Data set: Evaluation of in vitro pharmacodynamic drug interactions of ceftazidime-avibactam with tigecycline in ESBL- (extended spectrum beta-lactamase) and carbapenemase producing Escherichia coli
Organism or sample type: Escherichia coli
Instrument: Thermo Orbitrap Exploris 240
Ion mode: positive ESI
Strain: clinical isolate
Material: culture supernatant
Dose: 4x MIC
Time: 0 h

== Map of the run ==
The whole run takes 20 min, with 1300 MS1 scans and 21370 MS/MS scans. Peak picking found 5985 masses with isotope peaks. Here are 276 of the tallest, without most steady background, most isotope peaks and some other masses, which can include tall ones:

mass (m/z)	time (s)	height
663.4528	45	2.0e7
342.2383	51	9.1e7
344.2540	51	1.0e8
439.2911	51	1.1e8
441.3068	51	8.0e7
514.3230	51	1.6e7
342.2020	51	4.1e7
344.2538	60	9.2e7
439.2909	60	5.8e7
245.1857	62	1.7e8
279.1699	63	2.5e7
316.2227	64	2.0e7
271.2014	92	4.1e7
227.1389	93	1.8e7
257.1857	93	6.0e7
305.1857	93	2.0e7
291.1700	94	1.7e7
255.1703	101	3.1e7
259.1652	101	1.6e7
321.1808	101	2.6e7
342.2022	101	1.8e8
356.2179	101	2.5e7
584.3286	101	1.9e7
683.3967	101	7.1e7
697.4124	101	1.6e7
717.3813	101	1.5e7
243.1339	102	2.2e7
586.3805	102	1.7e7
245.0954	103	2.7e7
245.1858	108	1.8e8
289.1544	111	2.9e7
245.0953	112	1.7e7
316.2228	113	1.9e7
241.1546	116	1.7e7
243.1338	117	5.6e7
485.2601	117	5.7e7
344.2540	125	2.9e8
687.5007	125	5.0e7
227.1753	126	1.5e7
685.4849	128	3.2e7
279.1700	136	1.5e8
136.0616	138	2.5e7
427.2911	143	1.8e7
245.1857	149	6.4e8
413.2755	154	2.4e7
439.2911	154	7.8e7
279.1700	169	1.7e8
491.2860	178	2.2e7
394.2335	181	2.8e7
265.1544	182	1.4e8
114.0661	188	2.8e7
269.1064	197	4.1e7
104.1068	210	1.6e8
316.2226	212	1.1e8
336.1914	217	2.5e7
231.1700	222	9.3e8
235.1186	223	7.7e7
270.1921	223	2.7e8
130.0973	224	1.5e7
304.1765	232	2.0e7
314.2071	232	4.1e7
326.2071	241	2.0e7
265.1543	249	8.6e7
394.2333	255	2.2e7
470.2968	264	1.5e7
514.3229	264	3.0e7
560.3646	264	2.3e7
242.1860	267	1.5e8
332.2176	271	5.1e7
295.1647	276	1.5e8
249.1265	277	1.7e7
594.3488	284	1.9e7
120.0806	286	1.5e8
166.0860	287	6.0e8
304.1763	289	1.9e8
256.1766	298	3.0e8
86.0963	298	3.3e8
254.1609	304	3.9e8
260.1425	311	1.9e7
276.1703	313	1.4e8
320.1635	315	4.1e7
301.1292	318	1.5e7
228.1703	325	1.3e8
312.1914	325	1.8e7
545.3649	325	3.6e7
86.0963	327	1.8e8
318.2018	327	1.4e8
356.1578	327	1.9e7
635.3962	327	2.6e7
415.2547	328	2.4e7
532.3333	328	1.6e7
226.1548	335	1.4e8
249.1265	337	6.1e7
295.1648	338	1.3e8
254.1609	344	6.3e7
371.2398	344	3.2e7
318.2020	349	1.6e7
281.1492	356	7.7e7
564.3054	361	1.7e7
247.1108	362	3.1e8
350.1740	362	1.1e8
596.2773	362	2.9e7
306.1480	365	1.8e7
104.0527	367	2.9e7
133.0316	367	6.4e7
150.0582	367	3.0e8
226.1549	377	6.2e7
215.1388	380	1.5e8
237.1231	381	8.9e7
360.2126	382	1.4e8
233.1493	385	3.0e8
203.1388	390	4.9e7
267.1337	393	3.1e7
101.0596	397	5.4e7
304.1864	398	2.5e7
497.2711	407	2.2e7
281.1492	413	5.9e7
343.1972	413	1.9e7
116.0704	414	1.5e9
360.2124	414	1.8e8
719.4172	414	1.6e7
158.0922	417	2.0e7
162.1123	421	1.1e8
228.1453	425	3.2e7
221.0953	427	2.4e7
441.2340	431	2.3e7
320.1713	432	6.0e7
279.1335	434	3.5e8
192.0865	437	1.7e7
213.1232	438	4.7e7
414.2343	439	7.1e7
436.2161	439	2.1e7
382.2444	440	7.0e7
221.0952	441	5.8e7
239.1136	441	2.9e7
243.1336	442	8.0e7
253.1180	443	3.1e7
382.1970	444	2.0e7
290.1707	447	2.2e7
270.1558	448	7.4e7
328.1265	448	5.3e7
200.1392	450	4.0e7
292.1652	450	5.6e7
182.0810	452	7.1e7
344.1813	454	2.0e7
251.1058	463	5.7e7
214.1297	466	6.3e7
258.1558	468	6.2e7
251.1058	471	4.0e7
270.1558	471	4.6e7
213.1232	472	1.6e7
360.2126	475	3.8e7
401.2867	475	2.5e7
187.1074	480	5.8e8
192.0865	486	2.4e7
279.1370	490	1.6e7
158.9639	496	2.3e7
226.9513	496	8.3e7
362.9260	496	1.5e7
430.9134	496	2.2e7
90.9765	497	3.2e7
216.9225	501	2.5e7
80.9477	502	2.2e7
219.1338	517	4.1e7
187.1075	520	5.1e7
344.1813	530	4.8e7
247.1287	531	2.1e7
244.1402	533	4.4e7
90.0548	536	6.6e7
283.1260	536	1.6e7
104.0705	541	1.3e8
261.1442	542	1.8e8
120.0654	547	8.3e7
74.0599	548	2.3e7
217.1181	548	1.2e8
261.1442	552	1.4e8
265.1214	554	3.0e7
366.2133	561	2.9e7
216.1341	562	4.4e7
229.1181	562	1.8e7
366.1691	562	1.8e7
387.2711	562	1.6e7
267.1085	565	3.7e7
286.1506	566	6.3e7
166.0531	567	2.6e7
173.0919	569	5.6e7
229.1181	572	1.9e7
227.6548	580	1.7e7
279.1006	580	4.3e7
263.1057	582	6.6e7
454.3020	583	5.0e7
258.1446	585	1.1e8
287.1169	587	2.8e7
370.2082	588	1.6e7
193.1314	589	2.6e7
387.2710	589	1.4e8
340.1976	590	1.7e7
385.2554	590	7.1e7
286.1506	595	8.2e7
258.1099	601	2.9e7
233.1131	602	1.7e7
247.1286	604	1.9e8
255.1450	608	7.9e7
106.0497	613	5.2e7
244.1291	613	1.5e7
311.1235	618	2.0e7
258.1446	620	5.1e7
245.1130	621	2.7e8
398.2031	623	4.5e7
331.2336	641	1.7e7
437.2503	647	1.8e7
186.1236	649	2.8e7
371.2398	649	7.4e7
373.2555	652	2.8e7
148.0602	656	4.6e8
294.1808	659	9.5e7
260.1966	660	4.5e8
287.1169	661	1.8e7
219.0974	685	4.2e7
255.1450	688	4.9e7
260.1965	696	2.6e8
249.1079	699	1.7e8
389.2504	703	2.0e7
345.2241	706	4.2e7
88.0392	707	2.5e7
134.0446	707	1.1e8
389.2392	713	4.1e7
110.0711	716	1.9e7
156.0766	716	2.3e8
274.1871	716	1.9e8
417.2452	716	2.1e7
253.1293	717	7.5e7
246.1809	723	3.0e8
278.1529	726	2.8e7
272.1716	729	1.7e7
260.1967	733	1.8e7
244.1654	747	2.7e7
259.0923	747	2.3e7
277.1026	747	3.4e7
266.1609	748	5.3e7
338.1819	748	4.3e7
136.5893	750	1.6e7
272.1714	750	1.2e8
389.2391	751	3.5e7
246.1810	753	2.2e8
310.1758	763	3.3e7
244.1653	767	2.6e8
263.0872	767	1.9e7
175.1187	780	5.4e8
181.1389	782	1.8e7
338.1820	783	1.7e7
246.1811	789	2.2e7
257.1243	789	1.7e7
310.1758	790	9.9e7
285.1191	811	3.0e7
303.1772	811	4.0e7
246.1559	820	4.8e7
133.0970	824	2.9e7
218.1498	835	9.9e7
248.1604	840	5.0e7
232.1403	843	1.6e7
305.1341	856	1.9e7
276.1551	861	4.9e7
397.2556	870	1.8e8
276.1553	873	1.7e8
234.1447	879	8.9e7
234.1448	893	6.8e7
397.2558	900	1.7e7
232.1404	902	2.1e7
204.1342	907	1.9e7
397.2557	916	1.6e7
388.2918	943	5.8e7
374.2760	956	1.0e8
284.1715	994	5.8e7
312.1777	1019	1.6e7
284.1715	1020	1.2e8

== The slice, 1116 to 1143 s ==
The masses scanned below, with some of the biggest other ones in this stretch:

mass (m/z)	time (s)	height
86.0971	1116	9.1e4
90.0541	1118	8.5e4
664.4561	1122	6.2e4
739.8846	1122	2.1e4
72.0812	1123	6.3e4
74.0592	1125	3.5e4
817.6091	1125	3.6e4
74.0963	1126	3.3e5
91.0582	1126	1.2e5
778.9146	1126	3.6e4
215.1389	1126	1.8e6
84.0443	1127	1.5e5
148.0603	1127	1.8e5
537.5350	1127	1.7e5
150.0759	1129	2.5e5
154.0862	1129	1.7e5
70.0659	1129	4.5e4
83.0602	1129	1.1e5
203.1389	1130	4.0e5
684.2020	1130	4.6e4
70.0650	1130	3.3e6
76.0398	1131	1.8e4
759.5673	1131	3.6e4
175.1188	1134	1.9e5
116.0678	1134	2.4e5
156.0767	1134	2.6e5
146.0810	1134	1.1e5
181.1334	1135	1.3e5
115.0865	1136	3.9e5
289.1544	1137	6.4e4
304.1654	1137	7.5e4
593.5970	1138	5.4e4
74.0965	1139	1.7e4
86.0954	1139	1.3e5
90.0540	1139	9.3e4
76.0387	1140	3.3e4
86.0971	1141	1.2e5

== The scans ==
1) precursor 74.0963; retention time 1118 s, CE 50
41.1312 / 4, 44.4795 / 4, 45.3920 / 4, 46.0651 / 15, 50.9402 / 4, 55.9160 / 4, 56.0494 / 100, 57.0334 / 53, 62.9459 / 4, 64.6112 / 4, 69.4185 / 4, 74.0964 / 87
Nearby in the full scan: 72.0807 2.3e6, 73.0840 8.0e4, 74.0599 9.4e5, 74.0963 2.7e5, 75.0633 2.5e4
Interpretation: Ion formula C4H12N+; adduct and structure open. A better scan would help confirm this. The spectrum may be mixed.

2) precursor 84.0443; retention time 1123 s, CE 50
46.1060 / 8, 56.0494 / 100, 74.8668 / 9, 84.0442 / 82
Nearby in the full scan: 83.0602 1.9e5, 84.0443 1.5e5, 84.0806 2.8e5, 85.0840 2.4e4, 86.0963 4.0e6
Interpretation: Losses from the precursor: CO to 56.0494. Likely formula C4H5NO ([M+H]+, ion C4H6NO+). A better scan would help confirm this. The spectrum may be mixed.

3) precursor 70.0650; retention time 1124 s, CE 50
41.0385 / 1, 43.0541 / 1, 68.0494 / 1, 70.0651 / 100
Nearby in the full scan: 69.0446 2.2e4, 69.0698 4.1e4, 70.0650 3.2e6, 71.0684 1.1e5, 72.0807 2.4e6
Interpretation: Losses from the precursor: HCN to 43.0541. Peaks explained: 43.0541 C3H7+, 41.0385 C3H5+. Ion formula C4H8N+; adduct and structure open.

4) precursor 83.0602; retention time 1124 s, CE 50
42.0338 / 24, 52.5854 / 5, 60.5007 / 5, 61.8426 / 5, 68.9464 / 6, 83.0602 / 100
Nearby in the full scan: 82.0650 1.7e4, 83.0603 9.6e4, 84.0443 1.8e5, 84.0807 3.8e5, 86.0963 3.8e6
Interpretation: Ion formula C4H7N2+; adduct and structure open.

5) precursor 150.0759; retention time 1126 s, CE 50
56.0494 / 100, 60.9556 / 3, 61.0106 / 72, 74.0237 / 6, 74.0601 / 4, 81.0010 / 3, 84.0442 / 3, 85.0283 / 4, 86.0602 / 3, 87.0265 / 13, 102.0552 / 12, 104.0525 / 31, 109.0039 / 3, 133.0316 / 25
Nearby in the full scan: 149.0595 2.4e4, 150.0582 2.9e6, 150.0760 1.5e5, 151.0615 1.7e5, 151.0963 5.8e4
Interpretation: Likely formula C5H11NO4 ([M+H]+, ion C5H12NO4+). Some main peaks are unassigned, so the spectrum may be mixed. The spectrum may be mixed.

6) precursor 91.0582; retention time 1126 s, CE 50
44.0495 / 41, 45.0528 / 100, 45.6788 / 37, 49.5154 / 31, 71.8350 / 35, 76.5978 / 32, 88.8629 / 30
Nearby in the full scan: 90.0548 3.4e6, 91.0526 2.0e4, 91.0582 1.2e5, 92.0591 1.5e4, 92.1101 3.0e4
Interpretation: Losses from the precursor: CH2O2 to 45.0528. Ion formula C3H8NO2+; adduct and structure open. The selected precursor is its M+1 isotope peak.

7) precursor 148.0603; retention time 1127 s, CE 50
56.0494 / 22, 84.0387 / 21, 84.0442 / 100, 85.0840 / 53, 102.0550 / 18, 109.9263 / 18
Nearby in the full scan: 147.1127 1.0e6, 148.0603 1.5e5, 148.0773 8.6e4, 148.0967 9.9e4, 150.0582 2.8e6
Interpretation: Losses from the precursor: CH2O2 + H2O to 84.0442. Assigned product ions: 84.0442 C4H6NO+, 56.0494 C3H6N+. [M+H]+ of C5H9NO4; best candidate, uncertain: glutamic acid, NC(CCC(=O)O)C(=O)O. Class: Carboxylic acids and derivatives. The spectrum may be mixed.
Ranked candidates for C5H9NO4 [M+H]+:
glutamic acid, NC(CCC(=O)O)C(=O)O, p=62%
something else, p=38%

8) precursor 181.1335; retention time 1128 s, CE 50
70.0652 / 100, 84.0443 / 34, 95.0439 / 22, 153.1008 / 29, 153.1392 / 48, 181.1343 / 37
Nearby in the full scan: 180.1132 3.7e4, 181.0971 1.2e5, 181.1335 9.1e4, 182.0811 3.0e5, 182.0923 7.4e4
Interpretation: Losses from the precursor: CO to 153.1392. Fragment formulas: 153.1392 C9H17N2+, 70.0652 C4H8N+. Likely formula C10H16N2O ([M+H]+, ion C10H17N2O+). The spectrum may be mixed.
Ranked candidates for C10H16N2O [M+H]+:
2-(3,4-dihydro-2H-pyrrol-4-yl)piperidine-1-carbaldehyde, O=CN1CCCCC1C1C=NCC1, p=15%
something else, p=85%

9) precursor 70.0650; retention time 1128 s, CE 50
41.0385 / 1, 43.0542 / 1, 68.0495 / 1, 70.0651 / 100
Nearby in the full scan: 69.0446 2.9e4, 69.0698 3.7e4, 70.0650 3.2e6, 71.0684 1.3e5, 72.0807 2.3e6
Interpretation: Losses from the precursor: HCN to 43.0542. Fragments: 43.0542 C3H7+, 41.0385 C3H5+. Ion formula C4H8N+; adduct and structure open.

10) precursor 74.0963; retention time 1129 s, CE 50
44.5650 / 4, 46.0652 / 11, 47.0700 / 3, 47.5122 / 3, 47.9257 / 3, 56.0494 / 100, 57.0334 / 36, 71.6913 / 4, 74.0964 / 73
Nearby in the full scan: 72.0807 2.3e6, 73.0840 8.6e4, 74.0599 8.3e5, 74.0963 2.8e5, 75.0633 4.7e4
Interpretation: Likely formula C4H11N ([M+H]+, ion C4H12N+). The spectrum may be mixed.

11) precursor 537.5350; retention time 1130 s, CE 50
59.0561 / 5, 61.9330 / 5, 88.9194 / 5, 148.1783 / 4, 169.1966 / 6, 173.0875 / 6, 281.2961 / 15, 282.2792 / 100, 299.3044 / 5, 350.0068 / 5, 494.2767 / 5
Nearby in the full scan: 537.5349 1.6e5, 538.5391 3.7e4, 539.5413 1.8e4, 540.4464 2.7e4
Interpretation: Tentative composition C34H69N2O2+.
Ranked candidates for C34H68N2O2 [M+H]+:
N-[2-(hexadecanoylamino)ethyl]hexadecanamide, CCCCCCCCCCCCCCCC(=O)NCCNC(=O)CCCCCCCCCCCCCCC, p=46%
2-hexyl-N-[2-(2-hexyldecanoylamino)ethyl]decanamide, CCCCCCCCC(CCCCCC)C(=O)NCCNC(=O)C(CCCCCC)CCCCCCCC, p=6%
something else, p=48%

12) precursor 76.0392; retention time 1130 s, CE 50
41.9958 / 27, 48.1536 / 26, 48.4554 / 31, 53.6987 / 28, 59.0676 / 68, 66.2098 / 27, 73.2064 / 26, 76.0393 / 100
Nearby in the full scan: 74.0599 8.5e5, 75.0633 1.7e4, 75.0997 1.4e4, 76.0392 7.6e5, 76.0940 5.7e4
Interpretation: Tentative composition C2H6NO2+. A better scan would help confirm this. Some main peaks are unassigned, so the spectrum may be mixed.

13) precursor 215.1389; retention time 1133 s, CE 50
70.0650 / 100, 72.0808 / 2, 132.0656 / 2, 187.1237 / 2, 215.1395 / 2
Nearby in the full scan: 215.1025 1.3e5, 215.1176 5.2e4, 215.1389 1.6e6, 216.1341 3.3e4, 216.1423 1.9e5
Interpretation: Likely H-Pro-Val-OH, CC(C)C(NC(=O)C1CCCN1)C(=O)O or a close isomer (C10H18N2O3, [M+H]+). Class: Carboxylic acids and derivatives.

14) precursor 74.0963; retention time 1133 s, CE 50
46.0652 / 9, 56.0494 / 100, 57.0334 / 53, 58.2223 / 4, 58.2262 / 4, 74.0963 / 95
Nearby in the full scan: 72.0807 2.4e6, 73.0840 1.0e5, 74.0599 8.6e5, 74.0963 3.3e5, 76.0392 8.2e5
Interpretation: Tentative composition C4H12N+. The spectrum may be mixed.

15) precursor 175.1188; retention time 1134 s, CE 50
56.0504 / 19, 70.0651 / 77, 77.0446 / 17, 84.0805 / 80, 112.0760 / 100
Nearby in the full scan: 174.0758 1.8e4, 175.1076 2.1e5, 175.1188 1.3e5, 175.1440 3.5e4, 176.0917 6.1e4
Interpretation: Peaks explained: 84.0805 C5H10N+, 70.0651 C4H8N+, 56.0504 C3H6N+. Likely formula C6H14N4O2 ([M+H]+, ion C6H15N4O2+). The spectrum may be mixed.
Ranked candidates for C6H14N4O2 [M+H]+:
Arginine, NC(N)=NCCCC(N)C(=O)O, p=10%
2-amino-6-(aminodiazenyl)hexanoic acid, NN=NCCCCC(N)C(=O)O, p=6%
something else, p=84%

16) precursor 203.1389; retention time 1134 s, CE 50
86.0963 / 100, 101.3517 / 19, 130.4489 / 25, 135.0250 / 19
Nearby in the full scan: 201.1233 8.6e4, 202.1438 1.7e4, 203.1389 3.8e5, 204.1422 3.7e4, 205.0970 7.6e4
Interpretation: Ion formula C9H19N2O3+; adduct and structure open. A better scan would help confirm this.
Ranked candidates for C9H18N2O3 [M+H]+:
Ala-Leu, CC(C)CC(NC(=O)C(C)N)C(=O)O, p=17%
Leu-ala, CC(C)CC(N)C(=O)NC(C)C(=O)O, p=3%
Ala-Ile, CCC(C)C(NC(=O)C(C)N)C(=O)O, p=3%
something else, p=77%

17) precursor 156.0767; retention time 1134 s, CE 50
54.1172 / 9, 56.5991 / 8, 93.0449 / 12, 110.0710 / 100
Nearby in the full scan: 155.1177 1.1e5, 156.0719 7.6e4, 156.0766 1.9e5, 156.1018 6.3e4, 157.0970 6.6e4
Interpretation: Losses from the precursor: CH2O2 to 110.0710. Assigned ions: 110.0710 C5H8N3+, 93.0449 C5H5N2+. Tentatively histidine, NC(Cc1c[nH]cn1)C(=O)O or a related isomer (C6H9N3O2, [M+H]+). Class: Carboxylic acids and derivatives.
Ranked candidates for C6H9N3O2 [M+H]+:
histidine, NC(Cc1c[nH]cn1)C(=O)O, p=40%
something else, p=60%

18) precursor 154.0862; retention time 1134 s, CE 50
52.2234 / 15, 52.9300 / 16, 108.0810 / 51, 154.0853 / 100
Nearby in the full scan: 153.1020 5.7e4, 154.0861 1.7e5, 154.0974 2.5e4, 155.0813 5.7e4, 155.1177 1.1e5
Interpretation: Losses from the precursor: CH2O2 to 108.0810. Likely formula C8H11NO2 ([M+H]+, ion C8H12NO2+). A better scan would help confirm this.

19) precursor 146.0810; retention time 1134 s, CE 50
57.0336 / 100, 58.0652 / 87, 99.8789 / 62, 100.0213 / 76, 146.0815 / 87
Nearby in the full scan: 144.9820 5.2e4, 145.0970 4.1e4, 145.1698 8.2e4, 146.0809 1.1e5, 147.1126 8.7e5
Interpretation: Peaks explained: 58.0652 C3H8N+, 57.0336 C3H5O+. Likely formula C6H11NO3 ([M+H]+, ion C6H12NO3+).

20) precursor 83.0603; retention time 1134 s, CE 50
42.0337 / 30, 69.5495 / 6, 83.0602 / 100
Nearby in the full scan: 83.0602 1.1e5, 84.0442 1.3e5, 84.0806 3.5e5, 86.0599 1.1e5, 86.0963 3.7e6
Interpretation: Ion formula C4H7N2+; adduct and structure open. A better scan would help confirm this.

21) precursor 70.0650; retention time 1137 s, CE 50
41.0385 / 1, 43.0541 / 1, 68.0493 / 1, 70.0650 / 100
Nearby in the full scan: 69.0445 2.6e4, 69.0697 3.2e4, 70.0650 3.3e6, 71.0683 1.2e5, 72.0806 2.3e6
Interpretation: Losses from the precursor: HCN to 43.0541. Assigned product ions: 43.0541 C3H7+, 41.0385 C3H5+. Ion formula C4H8N+; adduct and structure open. Possibly formed in the source.

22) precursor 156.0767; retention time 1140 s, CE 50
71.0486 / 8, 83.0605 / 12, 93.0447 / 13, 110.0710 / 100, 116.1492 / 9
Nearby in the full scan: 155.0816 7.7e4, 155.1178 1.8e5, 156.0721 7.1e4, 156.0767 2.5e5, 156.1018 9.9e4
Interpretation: Losses from the precursor: CH2O2 to 110.0710. Assigned product ions: 110.0710 C5H8N3+, 93.0447 C5H5N2+. Likely formula C6H9N3O2 ([M+H]+, ion C6H10N3O2+).
Ranked candidates for C6H9N3O2 [M+H]+:
histidine, NC(Cc1c[nH]cn1)C(=O)O, p=39%
something else, p=61%

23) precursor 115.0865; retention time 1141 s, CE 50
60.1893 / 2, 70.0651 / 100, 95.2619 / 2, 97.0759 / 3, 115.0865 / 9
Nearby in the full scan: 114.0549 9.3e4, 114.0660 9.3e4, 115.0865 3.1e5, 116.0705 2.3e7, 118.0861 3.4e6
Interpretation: Losses from the precursor: CH3NO to 70.0651. Ion formula C5H11N2O+; adduct and structure open. Class: Carboxylic acids and derivatives.
Ranked candidates:
3-aminopiperidin-2-one, NC1CCCNC1=O as [M+H]+, p=27%
Ornithine, NCCCC(N)C(=O)O as [M+H-H2O]+, p=27%
prolinamide, NC(=O)C1CCCN1 as [M+H]+, p=7%
something else, p=39%

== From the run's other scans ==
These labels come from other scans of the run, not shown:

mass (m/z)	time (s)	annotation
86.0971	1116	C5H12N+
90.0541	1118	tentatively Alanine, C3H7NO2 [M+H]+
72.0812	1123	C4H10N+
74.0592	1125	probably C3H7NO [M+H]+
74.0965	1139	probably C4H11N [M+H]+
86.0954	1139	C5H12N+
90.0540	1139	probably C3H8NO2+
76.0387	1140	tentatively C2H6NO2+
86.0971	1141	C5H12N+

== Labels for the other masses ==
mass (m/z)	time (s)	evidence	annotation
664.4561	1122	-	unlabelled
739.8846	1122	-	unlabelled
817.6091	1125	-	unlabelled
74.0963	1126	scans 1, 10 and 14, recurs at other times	probably C4H11N [M+H]+ (the spectrum may be mixed) (perhaps background, or a peak's tail)
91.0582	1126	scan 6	perhaps an isotope peak of C3H8NO2+
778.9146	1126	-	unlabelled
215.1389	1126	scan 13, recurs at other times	likely H-Pro-Val-OH or an isomer, C10H18N2O3 [M+H]+ (perhaps background, or a peak's tail)
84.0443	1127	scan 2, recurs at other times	probably C4H5NO [M+H]+ (the spectrum may be mixed) (perhaps background, or a peak's tail)
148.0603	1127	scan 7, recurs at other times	tentatively glutamic acid, C5H9NO4 [M+H]+ (the spectrum may be mixed) (perhaps background, or a peak's tail)
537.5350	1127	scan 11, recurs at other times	tentatively C34H69N2O2+ (perhaps background, or a peak's tail)
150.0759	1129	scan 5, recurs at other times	probably C5H11NO4 [M+H]+ (the spectrum may be mixed) (perhaps background, or a peak's tail)
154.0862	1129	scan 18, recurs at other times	probably C8H11NO2 [M+H]+ (perhaps background, or a peak's tail)
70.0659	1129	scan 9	C4H8N+
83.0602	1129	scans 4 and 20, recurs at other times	C4H7N2+ (perhaps background, or a peak's tail)
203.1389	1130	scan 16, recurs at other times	probably C9H19N2O3+ (perhaps background, or a peak's tail)
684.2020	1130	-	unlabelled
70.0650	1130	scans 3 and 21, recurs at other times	C4H8N+ (perhaps background, or a peak's tail)
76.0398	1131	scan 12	tentatively C2H6NO2+ (the spectrum may be mixed)
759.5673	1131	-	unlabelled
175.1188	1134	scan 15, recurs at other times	probably C6H14N4O2 [M+H]+ (the spectrum may be mixed) (perhaps background, or a peak's tail)
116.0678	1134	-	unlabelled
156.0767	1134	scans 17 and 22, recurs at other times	tentatively histidine or an isomer, C6H9N3O2 [M+H]+ (perhaps background, or a peak's tail)
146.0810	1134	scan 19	probably C6H11NO3 [M+H]+
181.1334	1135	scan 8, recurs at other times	probably C10H16N2O [M+H]+ (the spectrum may be mixed) (perhaps background, or a peak's tail)
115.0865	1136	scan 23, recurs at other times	C5H11N2O+ (perhaps background, or a peak's tail)
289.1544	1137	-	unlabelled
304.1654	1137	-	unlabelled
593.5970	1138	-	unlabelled